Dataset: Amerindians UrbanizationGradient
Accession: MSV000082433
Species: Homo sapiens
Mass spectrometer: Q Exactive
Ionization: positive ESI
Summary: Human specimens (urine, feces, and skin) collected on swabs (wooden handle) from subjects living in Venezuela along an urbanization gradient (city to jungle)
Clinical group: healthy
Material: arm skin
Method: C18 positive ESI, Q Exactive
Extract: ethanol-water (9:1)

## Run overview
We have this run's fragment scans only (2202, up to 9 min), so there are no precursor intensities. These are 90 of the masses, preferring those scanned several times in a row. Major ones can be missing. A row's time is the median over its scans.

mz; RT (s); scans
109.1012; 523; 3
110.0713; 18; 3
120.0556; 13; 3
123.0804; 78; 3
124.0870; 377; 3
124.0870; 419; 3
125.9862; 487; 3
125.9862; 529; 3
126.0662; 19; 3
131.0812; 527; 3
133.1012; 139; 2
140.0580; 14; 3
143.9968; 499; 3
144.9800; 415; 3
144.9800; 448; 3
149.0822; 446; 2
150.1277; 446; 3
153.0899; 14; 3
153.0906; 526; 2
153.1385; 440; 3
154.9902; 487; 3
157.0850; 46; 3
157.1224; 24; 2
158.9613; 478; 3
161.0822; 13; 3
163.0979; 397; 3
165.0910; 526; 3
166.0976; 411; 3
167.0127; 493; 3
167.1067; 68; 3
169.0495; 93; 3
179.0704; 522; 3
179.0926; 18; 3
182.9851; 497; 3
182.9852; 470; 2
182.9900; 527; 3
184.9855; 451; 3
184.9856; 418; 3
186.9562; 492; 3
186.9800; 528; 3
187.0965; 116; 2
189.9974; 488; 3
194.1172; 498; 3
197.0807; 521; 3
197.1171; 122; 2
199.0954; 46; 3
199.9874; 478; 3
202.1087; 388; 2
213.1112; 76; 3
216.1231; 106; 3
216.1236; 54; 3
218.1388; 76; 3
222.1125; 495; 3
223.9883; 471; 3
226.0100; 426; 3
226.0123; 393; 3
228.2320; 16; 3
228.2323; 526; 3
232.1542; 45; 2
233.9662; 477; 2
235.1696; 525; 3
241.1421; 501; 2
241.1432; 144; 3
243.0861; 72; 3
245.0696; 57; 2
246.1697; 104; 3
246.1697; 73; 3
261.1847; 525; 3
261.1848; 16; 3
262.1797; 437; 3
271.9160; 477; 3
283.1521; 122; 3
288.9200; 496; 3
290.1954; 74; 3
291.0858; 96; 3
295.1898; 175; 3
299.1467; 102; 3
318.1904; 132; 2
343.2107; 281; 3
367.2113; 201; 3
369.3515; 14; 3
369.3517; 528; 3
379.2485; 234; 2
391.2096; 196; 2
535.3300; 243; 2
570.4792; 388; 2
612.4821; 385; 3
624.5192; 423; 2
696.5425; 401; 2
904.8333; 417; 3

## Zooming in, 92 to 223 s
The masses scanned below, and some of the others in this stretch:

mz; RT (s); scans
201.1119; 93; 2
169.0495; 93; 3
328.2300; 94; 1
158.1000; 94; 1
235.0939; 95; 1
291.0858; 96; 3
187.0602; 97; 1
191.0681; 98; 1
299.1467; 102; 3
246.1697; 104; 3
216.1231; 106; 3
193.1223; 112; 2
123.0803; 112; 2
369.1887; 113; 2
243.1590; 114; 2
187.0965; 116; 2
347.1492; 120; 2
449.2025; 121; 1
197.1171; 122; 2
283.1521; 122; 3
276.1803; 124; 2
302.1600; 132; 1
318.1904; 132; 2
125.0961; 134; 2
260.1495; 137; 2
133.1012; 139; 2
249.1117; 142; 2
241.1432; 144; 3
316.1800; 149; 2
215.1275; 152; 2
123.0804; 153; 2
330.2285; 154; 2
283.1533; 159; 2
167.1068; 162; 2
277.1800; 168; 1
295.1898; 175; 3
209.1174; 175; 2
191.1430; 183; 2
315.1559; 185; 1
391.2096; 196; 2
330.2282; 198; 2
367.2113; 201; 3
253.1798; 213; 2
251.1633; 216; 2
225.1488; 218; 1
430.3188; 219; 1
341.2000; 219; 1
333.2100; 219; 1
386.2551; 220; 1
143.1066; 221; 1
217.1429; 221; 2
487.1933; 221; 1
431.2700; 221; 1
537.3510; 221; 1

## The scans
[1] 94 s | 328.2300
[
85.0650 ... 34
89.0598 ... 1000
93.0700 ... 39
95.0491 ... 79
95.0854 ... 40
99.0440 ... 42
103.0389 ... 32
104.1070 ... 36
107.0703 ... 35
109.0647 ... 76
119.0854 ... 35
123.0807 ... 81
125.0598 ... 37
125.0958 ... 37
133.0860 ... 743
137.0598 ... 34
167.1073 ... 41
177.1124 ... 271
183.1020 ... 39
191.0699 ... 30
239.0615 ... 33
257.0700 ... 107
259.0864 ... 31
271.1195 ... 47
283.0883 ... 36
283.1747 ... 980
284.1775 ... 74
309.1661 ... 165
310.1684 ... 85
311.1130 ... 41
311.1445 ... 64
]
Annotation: Small ions: 95.0491 C6H7O+, 89.0598 C4H9O2+. No confident formula. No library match.

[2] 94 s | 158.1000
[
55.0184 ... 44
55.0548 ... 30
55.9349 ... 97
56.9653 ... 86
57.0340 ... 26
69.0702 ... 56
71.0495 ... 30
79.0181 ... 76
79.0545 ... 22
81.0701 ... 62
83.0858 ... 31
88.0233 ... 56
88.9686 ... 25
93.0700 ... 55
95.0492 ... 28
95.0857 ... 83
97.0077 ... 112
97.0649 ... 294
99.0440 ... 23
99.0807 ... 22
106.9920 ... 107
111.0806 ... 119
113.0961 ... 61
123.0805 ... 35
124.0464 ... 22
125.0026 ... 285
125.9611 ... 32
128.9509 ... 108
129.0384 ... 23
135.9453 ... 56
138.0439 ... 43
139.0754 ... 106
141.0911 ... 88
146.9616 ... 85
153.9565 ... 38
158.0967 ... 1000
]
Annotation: Small ions: 95.0857 C7H11+, 83.0858 C6H11+, 81.0701 C6H9+, 69.0702 C5H9+, 55.0548 C4H7+. No confident formula. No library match.

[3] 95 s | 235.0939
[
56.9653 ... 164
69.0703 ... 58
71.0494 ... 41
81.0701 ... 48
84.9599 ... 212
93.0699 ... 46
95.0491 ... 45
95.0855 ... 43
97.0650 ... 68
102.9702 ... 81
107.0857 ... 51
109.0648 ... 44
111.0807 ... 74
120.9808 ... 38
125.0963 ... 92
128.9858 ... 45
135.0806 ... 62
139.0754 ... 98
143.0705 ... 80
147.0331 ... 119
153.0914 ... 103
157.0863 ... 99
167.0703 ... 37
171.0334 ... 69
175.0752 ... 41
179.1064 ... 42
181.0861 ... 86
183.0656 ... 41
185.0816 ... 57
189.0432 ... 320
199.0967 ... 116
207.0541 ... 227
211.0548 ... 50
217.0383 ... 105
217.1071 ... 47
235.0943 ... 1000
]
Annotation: Tentative composition C11H16NaO4+. A better scan would help confirm this.

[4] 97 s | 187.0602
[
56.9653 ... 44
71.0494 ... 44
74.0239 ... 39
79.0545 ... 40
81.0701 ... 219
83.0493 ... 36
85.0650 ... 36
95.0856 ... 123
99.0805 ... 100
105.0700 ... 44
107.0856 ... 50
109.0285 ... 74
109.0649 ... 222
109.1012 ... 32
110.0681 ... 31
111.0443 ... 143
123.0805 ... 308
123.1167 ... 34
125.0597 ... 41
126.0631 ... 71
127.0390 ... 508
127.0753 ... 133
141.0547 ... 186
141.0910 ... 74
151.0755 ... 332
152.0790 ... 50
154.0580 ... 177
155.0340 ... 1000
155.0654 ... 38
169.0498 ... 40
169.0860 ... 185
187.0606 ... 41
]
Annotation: Ion C8H11O5+, likely [M+H]+ of C8H10O5; structure open. Estimated probability 0.81.
Ranked candidates for C8H10O5 [M+H]+: methyl 2-(3-methoxy-5-oxo-2H-furan-2-yl)acetate, COC(=O)CC1OC(=O)C=C1OC, p=18% | other, p=82%
Peak assignments: m/z 71.0494 C4H7O+ | m/z 79.0545 C6H7+ | m/z 81.0701 C6H9+ | m/z 99.0805 C6H11O+ | m/z 109.0285 C6H5O2+ | m/z 109.0649 C7H9O+ | m/z 111.0443 C6H7O2+ | m/z 125.0597 C7H9O2+ | m/z 127.0390 C6H7O3+ | m/z 141.0547 C7H9O3+ | m/z 155.0340 C7H7O4+ | m/z 169.0498 C8H9O4+ | m/z 187.0606 C8H11O5+ (precursor)

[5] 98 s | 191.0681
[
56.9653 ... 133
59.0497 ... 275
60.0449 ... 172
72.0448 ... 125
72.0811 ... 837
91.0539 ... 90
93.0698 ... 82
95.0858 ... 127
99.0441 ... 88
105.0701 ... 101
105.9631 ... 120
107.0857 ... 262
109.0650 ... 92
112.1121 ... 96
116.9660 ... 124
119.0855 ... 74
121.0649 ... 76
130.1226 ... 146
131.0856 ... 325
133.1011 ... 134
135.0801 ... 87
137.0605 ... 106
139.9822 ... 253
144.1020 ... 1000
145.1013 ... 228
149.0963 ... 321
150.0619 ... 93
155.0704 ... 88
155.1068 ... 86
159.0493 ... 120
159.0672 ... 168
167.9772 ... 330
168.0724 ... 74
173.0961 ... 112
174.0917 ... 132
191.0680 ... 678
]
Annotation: Tentative composition C9H12NaO3+. A better scan would help confirm this. Much of the strong signal is not assigned to this ion.

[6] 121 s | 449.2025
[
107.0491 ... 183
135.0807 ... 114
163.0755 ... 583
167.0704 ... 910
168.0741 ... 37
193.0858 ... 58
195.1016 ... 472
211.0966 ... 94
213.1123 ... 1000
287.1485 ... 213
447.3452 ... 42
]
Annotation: Ion C20H33O11+, likely [M+H]+ of C20H32O11; structure open. Estimated probability 1.00.
Ranked candidates for C20H32O11 [M+H]+: COc1cc(CCCO)cc(OC)c1OC(CO)COC1OC(CO)C(O)C(O)C1O (in silico), p=8% | COc1cc(OC(CO)COC2OC(CO)C(O)C(O)C2O)c(OC)cc1CCCO, p=4% | other, p=88%
Peak assignments: m/z 107.0491 C7H7O+ | m/z 163.0755 C10H11O2+ | m/z 167.0704 C9H11O3+ | m/z 193.0858 C11H13O3+ | m/z 195.1016 C11H15O3+ | m/z 211.0966 C11H15O4+ | m/z 213.1123 C11H17O4+ | m/z 287.1485 C14H23O6+

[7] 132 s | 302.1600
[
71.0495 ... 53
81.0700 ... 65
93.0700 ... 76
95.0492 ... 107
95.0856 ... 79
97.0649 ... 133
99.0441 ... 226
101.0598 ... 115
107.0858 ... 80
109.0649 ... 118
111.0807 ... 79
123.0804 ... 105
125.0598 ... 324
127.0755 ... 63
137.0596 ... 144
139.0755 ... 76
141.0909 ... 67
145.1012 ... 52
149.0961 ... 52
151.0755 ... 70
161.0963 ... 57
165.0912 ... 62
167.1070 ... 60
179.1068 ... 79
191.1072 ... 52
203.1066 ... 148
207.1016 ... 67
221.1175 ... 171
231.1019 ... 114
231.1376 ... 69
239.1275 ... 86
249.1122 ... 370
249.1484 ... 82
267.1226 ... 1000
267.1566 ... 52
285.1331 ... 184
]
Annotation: Ion C14H24NO6+, likely [M+NH4]+ of C14H20O6; structure open. Estimated probability 0.98.
Peak assignments: m/z 71.0495 C4H7O+ | m/z 81.0700 C6H9+ | m/z 93.0700 C7H9+ | m/z 95.0492 C6H7O+ | m/z 95.0856 C7H11+ | m/z 97.0649 C6H9O+ | m/z 99.0441 C5H7O2+ | m/z 101.0598 C5H9O2+ | m/z 107.0858 C8H11+ | m/z 109.0649 C7H9O+ | m/z 111.0807 C7H11O+ | m/z 125.0598 C7H9O2+ | m/z 127.0755 C7H11O2+ | m/z 137.0596 C8H9O2+ | m/z 139.0755 C8H11O2+ | m/z 141.0909 C8H13O2+ | m/z 145.1012 C11H13+ | m/z 151.0755 C9H11O2+ | m/z 161.0963 C11H13O+ | m/z 165.0912 C10H13O2+ | m/z 167.1070 C10H15O2+ | m/z 179.1068 C11H15O2+ | m/z 191.1072 C12H15O2+ | m/z 203.1066 C13H15O2+ | m/z 207.1016 C12H15O3+ | m/z 221.1175 C13H17O3+ | m/z 231.1019 C14H15O3+ | m/z 239.1275 C13H19O4+ | m/z 249.1122 C14H17O4+ | m/z 267.1226 C14H19O5+ | m/z 285.1331 C14H21O6+

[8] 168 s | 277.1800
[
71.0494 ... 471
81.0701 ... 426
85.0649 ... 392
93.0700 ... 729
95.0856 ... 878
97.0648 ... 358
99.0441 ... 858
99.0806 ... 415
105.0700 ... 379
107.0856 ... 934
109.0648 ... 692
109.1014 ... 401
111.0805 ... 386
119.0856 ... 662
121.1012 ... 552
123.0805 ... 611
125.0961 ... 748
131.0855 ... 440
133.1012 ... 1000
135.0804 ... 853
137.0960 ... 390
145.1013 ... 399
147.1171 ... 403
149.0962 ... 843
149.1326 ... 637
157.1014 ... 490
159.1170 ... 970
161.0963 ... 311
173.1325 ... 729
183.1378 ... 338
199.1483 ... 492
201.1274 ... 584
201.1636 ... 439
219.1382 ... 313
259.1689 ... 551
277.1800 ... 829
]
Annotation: Level 3: related to the [M+H]+ ion of 7alpha-Hydroxydehydrocostus lactone, C=C1CCC2(O)C(=C)C(=O)OC2C2C(=C)CCC12, with +C2H6 (+30.0470 Da). Likely C17H24O3, observed as [M+H]+. The formula is firmer than the structure.
Peak assignments: m/z 81.0701 C6H9+ | m/z 93.0700 C7H9+ | m/z 95.0856 C7H11+ | m/z 97.0648 C6H9O+ | m/z 99.0441 C5H7O2+ | m/z 99.0806 C6H11O+ | m/z 105.0700 C8H9+ | m/z 107.0856 C8H11+ | m/z 109.0648 C7H9O+ | m/z 109.1014 C8H13+ | m/z 119.0856 C9H11+ | m/z 131.0855 C10H11+ | m/z 145.1013 C11H13+ | m/z 147.1171 C11H15+ | m/z 149.1326 C11H17+ | m/z 157.1014 C12H13+ | m/z 159.1170 C12H15+ | m/z 173.1325 C13H17+ | m/z 201.1274 C14H17O+ | m/z 219.1382 C14H19O2+ | m/z 259.1689 C17H23O2+ | m/z 277.1800 C17H25O3+ (precursor)

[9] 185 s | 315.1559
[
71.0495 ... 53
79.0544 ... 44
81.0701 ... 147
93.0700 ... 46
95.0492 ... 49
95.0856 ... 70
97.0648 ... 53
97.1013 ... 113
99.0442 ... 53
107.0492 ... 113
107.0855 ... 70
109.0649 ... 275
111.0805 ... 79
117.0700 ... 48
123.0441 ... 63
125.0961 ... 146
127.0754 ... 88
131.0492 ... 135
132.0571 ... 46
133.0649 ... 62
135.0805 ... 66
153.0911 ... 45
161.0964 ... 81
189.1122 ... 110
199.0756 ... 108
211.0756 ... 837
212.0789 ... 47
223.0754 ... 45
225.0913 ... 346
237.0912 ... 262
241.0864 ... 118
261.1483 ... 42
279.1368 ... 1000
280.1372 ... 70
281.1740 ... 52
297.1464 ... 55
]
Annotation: The ion is C17H24NaO4+. This ion alone may not settle the call. Estimated probability 0.91.
Peak assignments: m/z 71.0495 C4H7O+ | m/z 79.0544 C6H7+ | m/z 81.0701 C6H9+ | m/z 93.0700 C7H9+ | m/z 95.0492 C6H7O+ | m/z 95.0856 C7H11+ | m/z 97.0648 C6H9O+ | m/z 97.1013 C7H13+ | m/z 99.0442 C5H7O2+ | m/z 107.0492 C7H7O+ | m/z 107.0855 C8H11+ | m/z 109.0649 C7H9O+ | m/z 111.0805 C7H11O+ | m/z 117.0700 C9H9+ | m/z 123.0441 C7H7O2+ | m/z 127.0754 C7H11O2+ | m/z 131.0492 C9H7O+ | m/z 133.0649 C9H9O+ | m/z 153.0911 C9H13O2+ | m/z 161.0964 C11H13O+ | m/z 189.1122 C9H17O4+ | m/z 261.1483 C16H21O3+ | m/z 297.1464 C17H22NaO3+

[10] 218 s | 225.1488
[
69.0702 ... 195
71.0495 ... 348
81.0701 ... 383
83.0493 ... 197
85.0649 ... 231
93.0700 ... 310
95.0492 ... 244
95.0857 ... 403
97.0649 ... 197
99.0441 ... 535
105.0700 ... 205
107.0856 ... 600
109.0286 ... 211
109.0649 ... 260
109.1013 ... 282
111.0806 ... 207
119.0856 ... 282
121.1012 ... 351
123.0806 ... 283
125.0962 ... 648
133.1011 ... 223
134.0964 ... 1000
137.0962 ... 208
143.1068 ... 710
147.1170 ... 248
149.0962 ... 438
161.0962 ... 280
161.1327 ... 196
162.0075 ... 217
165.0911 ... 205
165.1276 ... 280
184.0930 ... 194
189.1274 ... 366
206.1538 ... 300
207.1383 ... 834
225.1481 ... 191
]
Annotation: Ion C13H21O3+, likely [M+H]+ of C13H20O3; structure open. Estimated probability 0.94.
Peak assignments: m/z 69.0702 C5H9+ | m/z 71.0495 C4H7O+ | m/z 81.0701 C6H9+ | m/z 83.0493 C5H7O+ | m/z 85.0649 C5H9O+ | m/z 93.0700 C7H9+ | m/z 95.0492 C6H7O+ | m/z 95.0857 C7H11+ | m/z 97.0649 C6H9O+ | m/z 99.0441 C5H7O2+ | m/z 105.0700 C8H9+ | m/z 107.0856 C8H11+ | m/z 109.0286 C6H5O2+ | m/z 109.0649 C7H9O+ | m/z 109.1013 C8H13+ | m/z 111.0806 C7H11O+ | m/z 119.0856 C9H11+ | m/z 137.0962 C9H13O+ | m/z 143.1068 C8H15O2+ | m/z 147.1170 C11H15+ | m/z 161.0962 C11H13O+ | m/z 161.1327 C12H17+ | m/z 165.0911 C10H13O2+ | m/z 165.1276 C11H17O+ | m/z 189.1274 C13H17O+ | m/z 207.1383 C13H19O2+ | m/z 225.1481 C13H21O3+ (precursor)

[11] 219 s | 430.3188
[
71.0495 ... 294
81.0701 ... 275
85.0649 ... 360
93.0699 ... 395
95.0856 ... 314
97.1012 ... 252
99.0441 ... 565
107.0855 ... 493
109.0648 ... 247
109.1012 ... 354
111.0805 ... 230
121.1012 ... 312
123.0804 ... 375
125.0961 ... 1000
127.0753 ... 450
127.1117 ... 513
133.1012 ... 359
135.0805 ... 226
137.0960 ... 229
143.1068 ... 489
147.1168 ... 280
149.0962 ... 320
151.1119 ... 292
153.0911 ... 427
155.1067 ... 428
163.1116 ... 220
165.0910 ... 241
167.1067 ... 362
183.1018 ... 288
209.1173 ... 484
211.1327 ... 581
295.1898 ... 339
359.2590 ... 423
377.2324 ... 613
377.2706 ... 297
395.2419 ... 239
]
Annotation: Ion C23H44NO6+, likely [M+NH4]+ of C23H40O6; structure open. Estimated probability 0.81.
Peak assignments: m/z 71.0495 C4H7O+ | m/z 81.0701 C6H9+ | m/z 85.0649 C5H9O+ | m/z 93.0699 C7H9+ | m/z 95.0856 C7H11+ | m/z 97.1012 C7H13+ | m/z 99.0441 C5H7O2+ | m/z 107.0855 C8H11+ | m/z 109.0648 C7H9O+ | m/z 109.1012 C8H13+ | m/z 111.0805 C7H11O+ | m/z 127.0753 C7H11O2+ | m/z 127.1117 C8H15O+ | m/z 137.0960 C9H13O+ | m/z 143.1068 C8H15O2+ | m/z 147.1168 C11H15+ | m/z 151.1119 C10H15O+ | m/z 153.0911 C9H13O2+ | m/z 155.1067 C9H15O2+ | m/z 163.1116 C11H15O+ | m/z 165.0910 C10H13O2+ | m/z 167.1067 C10H15O2+ | m/z 183.1018 C10H15O3+ | m/z 209.1173 C12H17O3+ | m/z 211.1327 C12H19O3+ | m/z 359.2590 C23H35O3+ | m/z 377.2706 C23H37O4+

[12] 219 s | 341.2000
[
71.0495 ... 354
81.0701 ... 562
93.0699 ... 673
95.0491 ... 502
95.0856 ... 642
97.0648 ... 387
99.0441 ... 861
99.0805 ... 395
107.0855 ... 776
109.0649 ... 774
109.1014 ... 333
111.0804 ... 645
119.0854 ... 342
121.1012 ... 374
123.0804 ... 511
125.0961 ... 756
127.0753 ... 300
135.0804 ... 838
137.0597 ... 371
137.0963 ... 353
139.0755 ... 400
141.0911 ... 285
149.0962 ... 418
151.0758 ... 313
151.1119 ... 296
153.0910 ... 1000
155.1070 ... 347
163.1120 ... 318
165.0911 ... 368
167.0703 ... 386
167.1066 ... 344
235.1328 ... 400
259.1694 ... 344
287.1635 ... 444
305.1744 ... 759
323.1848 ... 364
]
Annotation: Small ions: 163.1120 C11H15O+, 155.1070 C9H15O2+, 151.1119 C10H15O+, 151.0758 C9H11O2+, 141.0911 C8H13O2+, 137.0963 C9H13O+, 119.0854 C9H11+, 111.0804 C7H11O+, 109.1014 C8H13+, 109.0649 C7H9O+, 107.0855 C8H11+, 99.0805 C6H11O+, 99.0441 C5H7O2+, 97.0648 C6H9O+, 95.0856 C7H11+, 95.0491 C6H7O+, 93.0699 C7H9+, 81.0701 C6H9+, 71.0495 C4H7O+. No confident formula. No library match.

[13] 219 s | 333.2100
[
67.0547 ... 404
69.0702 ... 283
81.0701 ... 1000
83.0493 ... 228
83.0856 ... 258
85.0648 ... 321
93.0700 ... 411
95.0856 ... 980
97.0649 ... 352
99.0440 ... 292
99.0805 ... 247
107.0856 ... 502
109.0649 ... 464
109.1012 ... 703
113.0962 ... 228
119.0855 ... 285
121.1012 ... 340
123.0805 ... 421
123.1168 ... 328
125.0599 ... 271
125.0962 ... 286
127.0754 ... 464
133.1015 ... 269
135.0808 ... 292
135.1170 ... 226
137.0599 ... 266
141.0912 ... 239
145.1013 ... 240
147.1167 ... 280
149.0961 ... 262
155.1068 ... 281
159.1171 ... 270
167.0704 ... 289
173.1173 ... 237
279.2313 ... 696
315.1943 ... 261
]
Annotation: Formula candidates: C17H33O4S+, score 0.56. The first would be C17H32O4S as [M+H]+. If C17H33O4S+: fragments: 173.1173 C9H17O3+, 167.0704 C9H11O3+, 159.1171 C12H15+, 155.1068 C9H15O2+, 147.1167 C11H15+, 145.1013 C11H13+, 141.0912 C8H13O2+, 137.0599 C8H9O2+, 135.1170 C10H15+, 127.0754 C7H11O2+, 125.0599 C7H9O2+, 123.1168 C9H15+, 119.0855 C9H11+, 113.0962 C7H13O+, 109.1012 C8H13+, 109.0649 C7H9O+, 107.0856 C8H11+, 99.0805 C6H11O+, 99.0440 C5H7O2+, 97.0649 C6H9O+, 95.0856 C7H11+, 93.0700 C7H9+, 85.0648 C5H9O+, 83.0856 C6H11+, 83.0493 C5H7O+, 81.0701 C6H9+, 69.0702 C5H9+, 67.0547 C5H7+. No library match.

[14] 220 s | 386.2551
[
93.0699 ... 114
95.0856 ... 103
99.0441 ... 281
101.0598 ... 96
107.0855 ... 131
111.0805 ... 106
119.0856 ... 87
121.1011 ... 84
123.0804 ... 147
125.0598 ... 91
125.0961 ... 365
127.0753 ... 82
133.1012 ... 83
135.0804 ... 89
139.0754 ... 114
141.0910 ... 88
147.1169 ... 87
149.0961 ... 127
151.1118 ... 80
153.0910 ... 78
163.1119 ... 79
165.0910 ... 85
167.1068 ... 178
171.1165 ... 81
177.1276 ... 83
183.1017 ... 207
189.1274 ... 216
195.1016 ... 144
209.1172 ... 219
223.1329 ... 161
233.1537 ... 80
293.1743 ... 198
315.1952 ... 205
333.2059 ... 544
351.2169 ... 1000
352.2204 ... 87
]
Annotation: Tentative composition C20H36NO6+. Estimated probability 0.85.
Peak assignments: m/z 93.0699 C7H9+ | m/z 95.0856 C7H11+ | m/z 99.0441 C5H7O2+ | m/z 101.0598 C5H9O2+ | m/z 107.0855 C8H11+ | m/z 111.0805 C7H11O+ | m/z 119.0856 C9H11+ | m/z 125.0598 C7H9O2+ | m/z 127.0753 C7H11O2+ | m/z 139.0754 C8H11O2+ | m/z 141.0910 C8H13O2+ | m/z 147.1169 C11H15+ | m/z 151.1118 C10H15O+ | m/z 153.0910 C9H13O2+ | m/z 163.1119 C11H15O+ | m/z 165.0910 C10H13O2+ | m/z 167.1068 C10H15O2+ | m/z 171.1165 C13H15+ | m/z 177.1276 C12H17O+ | m/z 183.1017 C10H15O3+ | m/z 189.1274 C13H17O+ | m/z 195.1016 C11H15O3+ | m/z 209.1172 C12H17O3+ | m/z 223.1329 C13H19O3+ | m/z 293.1743 C17H25O4+ | m/z 315.1952 C20H27O3+ | m/z 333.2059 C20H29O4+ | m/z 351.2169 C20H31O5+

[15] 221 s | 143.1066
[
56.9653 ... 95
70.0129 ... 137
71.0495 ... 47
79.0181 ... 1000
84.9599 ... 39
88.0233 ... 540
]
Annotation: Ion C8H15O2+, likely [M+H]+ of C8H14O2; structure open. Much of the strong signal is not assigned to this ion.

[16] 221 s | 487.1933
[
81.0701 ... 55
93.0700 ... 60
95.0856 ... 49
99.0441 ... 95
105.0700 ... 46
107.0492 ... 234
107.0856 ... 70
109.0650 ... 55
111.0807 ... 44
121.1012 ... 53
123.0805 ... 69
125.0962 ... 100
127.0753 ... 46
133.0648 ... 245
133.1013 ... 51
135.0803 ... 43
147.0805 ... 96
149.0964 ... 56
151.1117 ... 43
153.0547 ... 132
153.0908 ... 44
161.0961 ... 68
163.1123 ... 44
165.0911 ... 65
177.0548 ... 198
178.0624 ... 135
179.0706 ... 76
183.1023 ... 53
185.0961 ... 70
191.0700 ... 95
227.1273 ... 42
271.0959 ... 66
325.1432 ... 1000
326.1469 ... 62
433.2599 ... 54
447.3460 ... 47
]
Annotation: Tentative composition C24H32NaO9+. This ion alone may not settle the call. Estimated probability 0.65.
Peak assignments: m/z 81.0701 C6H9+ | m/z 93.0700 C7H9+ | m/z 95.0856 C7H11+ | m/z 99.0441 C5H7O2+ | m/z 105.0700 C8H9+ | m/z 107.0492 C7H7O+ | m/z 107.0856 C8H11+ | m/z 109.0650 C7H9O+ | m/z 111.0807 C7H11O+ | m/z 127.0753 C7H11O2+ | m/z 133.0648 C9H9O+ | m/z 147.0805 C10H11O+ | m/z 151.1117 C10H15O+ | m/z 153.0547 C8H9O3+ | m/z 153.0908 C9H13O2+ | m/z 161.0961 C11H13O+ | m/z 163.1123 C11H15O+ | m/z 165.0911 C10H13O2+ | m/z 177.0548 C10H9O3+ | m/z 178.0624 C10H10O3+• | m/z 179.0706 C10H11O3+ | m/z 183.1023 C10H15O3+ | m/z 185.0961 C13H13O+ | m/z 191.0700 C11H11O3+ | m/z 227.1273 C12H19O4+ | m/z 271.0959 C16H15O4+ | m/z 325.1432 C20H21O4+

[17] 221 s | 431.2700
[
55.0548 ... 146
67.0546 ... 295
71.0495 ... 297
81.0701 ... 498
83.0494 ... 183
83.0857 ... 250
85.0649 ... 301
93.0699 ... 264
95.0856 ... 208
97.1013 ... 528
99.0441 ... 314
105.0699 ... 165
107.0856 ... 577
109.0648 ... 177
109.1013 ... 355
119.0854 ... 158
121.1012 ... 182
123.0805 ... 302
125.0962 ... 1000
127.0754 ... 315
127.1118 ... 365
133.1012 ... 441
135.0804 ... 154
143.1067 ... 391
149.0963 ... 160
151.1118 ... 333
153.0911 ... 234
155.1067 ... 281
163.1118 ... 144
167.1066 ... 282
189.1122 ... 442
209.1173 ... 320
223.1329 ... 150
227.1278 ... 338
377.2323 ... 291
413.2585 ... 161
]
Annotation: Precursor loses H2O to 413.2585. Small ions: 163.1118 C11H15O+, 155.1067 C9H15O2+, 151.1118 C10H15O+, 143.1067 C8H15O2+, 127.1118 C8H15O+, 127.0754 C7H11O2+, 119.0854 C9H11+, 109.1013 C8H13+, 109.0648 C7H9O+, 107.0856 C8H11+, 105.0699 C8H9+, 99.0441 C5H7O2+, 97.1013 C7H13+, 95.0856 C7H11+, 93.0699 C7H9+, 85.0649 C5H9O+, 83.0857 C6H11+, 83.0494 C5H7O+, 81.0701 C6H9+, 71.0495 C4H7O+, 67.0546 C5H7+, 55.0548 C4H7+. No confident formula. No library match.

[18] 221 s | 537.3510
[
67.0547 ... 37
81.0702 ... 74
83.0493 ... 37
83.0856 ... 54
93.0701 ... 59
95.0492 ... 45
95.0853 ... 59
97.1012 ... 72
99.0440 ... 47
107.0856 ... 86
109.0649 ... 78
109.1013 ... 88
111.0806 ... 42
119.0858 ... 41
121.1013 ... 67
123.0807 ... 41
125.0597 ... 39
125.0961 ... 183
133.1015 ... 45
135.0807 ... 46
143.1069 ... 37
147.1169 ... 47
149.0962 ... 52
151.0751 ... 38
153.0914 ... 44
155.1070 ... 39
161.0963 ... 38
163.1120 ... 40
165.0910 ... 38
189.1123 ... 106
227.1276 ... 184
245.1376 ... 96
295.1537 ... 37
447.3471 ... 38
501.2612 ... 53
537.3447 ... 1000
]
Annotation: Small ions: 163.1120 C11H15O+, 155.1070 C9H15O2+, 147.1169 C11H15+, 143.1069 C8H15O2+, 125.0597 C7H9O2+, 119.0858 C9H11+, 111.0806 C7H11O+, 109.1013 C8H13+, 109.0649 C7H9O+, 107.0856 C8H11+, 99.0440 C5H7O2+, 97.1012 C7H13+, 95.0853 C7H11+, 95.0492 C6H7O+, 93.0701 C7H9+, 83.0856 C6H11+, 83.0493 C5H7O+, 81.0702 C6H9+, 67.0547 C5H7+. No confident formula. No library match.

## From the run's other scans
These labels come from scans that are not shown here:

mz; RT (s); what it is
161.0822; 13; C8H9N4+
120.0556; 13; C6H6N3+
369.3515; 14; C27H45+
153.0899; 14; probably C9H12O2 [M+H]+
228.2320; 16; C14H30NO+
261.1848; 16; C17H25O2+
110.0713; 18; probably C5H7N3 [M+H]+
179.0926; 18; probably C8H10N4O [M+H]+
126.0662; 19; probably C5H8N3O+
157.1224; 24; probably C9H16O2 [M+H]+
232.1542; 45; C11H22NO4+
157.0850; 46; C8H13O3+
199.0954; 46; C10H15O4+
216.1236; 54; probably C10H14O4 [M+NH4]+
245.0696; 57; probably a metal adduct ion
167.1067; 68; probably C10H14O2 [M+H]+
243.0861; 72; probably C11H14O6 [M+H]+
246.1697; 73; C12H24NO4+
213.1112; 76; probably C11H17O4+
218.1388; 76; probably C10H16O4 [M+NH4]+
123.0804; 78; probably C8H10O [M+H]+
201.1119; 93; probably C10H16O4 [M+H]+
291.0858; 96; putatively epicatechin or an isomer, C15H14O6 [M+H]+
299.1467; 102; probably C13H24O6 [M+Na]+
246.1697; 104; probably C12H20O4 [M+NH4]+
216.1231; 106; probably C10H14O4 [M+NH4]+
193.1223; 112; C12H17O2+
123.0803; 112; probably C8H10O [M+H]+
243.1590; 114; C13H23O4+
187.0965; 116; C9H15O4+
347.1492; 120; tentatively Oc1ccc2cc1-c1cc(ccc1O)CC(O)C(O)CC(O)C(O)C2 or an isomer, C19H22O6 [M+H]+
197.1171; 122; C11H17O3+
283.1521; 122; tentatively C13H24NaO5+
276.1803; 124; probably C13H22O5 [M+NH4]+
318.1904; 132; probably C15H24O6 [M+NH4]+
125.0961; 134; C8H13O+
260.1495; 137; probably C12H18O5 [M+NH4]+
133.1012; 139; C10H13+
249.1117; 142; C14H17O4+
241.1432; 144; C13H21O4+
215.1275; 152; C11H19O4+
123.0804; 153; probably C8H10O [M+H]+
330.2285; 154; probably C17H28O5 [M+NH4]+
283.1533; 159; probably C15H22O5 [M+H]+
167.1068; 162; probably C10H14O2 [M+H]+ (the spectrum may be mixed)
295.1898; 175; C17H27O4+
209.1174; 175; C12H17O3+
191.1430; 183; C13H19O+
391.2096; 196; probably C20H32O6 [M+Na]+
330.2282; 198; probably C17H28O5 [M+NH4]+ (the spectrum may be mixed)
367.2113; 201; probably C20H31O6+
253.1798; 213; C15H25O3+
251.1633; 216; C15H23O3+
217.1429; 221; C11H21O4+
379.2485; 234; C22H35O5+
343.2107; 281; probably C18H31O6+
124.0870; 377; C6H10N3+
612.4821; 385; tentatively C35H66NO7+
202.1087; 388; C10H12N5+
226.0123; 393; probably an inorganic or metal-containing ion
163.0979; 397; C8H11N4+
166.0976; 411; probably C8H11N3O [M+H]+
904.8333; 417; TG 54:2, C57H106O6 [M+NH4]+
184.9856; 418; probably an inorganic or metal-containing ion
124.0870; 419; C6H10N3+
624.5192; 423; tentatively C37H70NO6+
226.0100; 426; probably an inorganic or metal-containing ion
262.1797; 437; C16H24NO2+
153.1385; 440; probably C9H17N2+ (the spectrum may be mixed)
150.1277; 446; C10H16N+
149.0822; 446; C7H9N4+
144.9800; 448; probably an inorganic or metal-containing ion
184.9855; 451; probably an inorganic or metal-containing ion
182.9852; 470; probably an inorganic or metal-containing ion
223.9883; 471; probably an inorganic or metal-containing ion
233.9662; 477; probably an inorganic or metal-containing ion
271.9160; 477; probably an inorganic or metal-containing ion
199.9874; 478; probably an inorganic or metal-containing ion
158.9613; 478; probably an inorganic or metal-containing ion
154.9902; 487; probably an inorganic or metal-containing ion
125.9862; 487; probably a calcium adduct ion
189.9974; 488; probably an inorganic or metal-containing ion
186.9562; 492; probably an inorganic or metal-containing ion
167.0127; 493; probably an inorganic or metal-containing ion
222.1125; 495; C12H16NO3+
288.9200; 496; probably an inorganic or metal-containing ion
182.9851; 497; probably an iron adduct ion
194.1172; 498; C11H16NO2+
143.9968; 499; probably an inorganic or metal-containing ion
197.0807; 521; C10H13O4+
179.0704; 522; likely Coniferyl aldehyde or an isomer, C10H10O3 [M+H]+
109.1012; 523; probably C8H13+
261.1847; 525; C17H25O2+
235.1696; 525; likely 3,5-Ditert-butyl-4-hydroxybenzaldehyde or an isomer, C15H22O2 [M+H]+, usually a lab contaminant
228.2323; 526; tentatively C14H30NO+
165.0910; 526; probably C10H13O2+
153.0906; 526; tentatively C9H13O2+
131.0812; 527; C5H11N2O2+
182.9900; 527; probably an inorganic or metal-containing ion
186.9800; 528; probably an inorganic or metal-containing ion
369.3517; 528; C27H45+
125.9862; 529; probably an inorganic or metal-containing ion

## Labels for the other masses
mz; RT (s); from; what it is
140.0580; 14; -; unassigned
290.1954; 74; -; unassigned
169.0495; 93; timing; probably [M+H-H2O]+ of the molecule that gives 187.0602 (C8H10O5)
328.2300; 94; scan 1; unassigned
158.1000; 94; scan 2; unassigned
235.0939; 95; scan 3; tentatively C11H16NaO4+
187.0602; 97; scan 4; probably C8H10O5 [M+H]+
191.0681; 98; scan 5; tentatively C9H12NaO3+ (the spectrum may be mixed)
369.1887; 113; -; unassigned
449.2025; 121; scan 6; probably C20H32O11 [M+H]+
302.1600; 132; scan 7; probably C14H20O6 [M+NH4]+
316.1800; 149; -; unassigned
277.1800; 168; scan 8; probably C17H24O3 [M+H]+
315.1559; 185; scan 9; probably C17H24NaO4+
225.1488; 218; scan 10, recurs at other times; probably C13H20O3 [M+H]+ (perhaps background, or a peak's tail)
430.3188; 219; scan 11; probably C23H40O6 [M+NH4]+
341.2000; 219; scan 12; unassigned
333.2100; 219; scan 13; unassigned
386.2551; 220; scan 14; tentatively C20H36NO6+
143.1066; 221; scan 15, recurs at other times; probably C8H14O2 [M+H]+ (the spectrum may be mixed) (perhaps background, or a peak's tail)
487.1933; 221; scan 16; tentatively C24H32NaO9+
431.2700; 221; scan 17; unassigned
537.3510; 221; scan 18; unassigned
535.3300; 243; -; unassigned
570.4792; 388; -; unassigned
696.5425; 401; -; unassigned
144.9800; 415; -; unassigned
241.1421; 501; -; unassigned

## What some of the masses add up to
- At 97 s, 2 masses probably come from one molecule, C8H10O5: 187.0602 [M+H]+ and 169.0495 [M+H-H2O]+.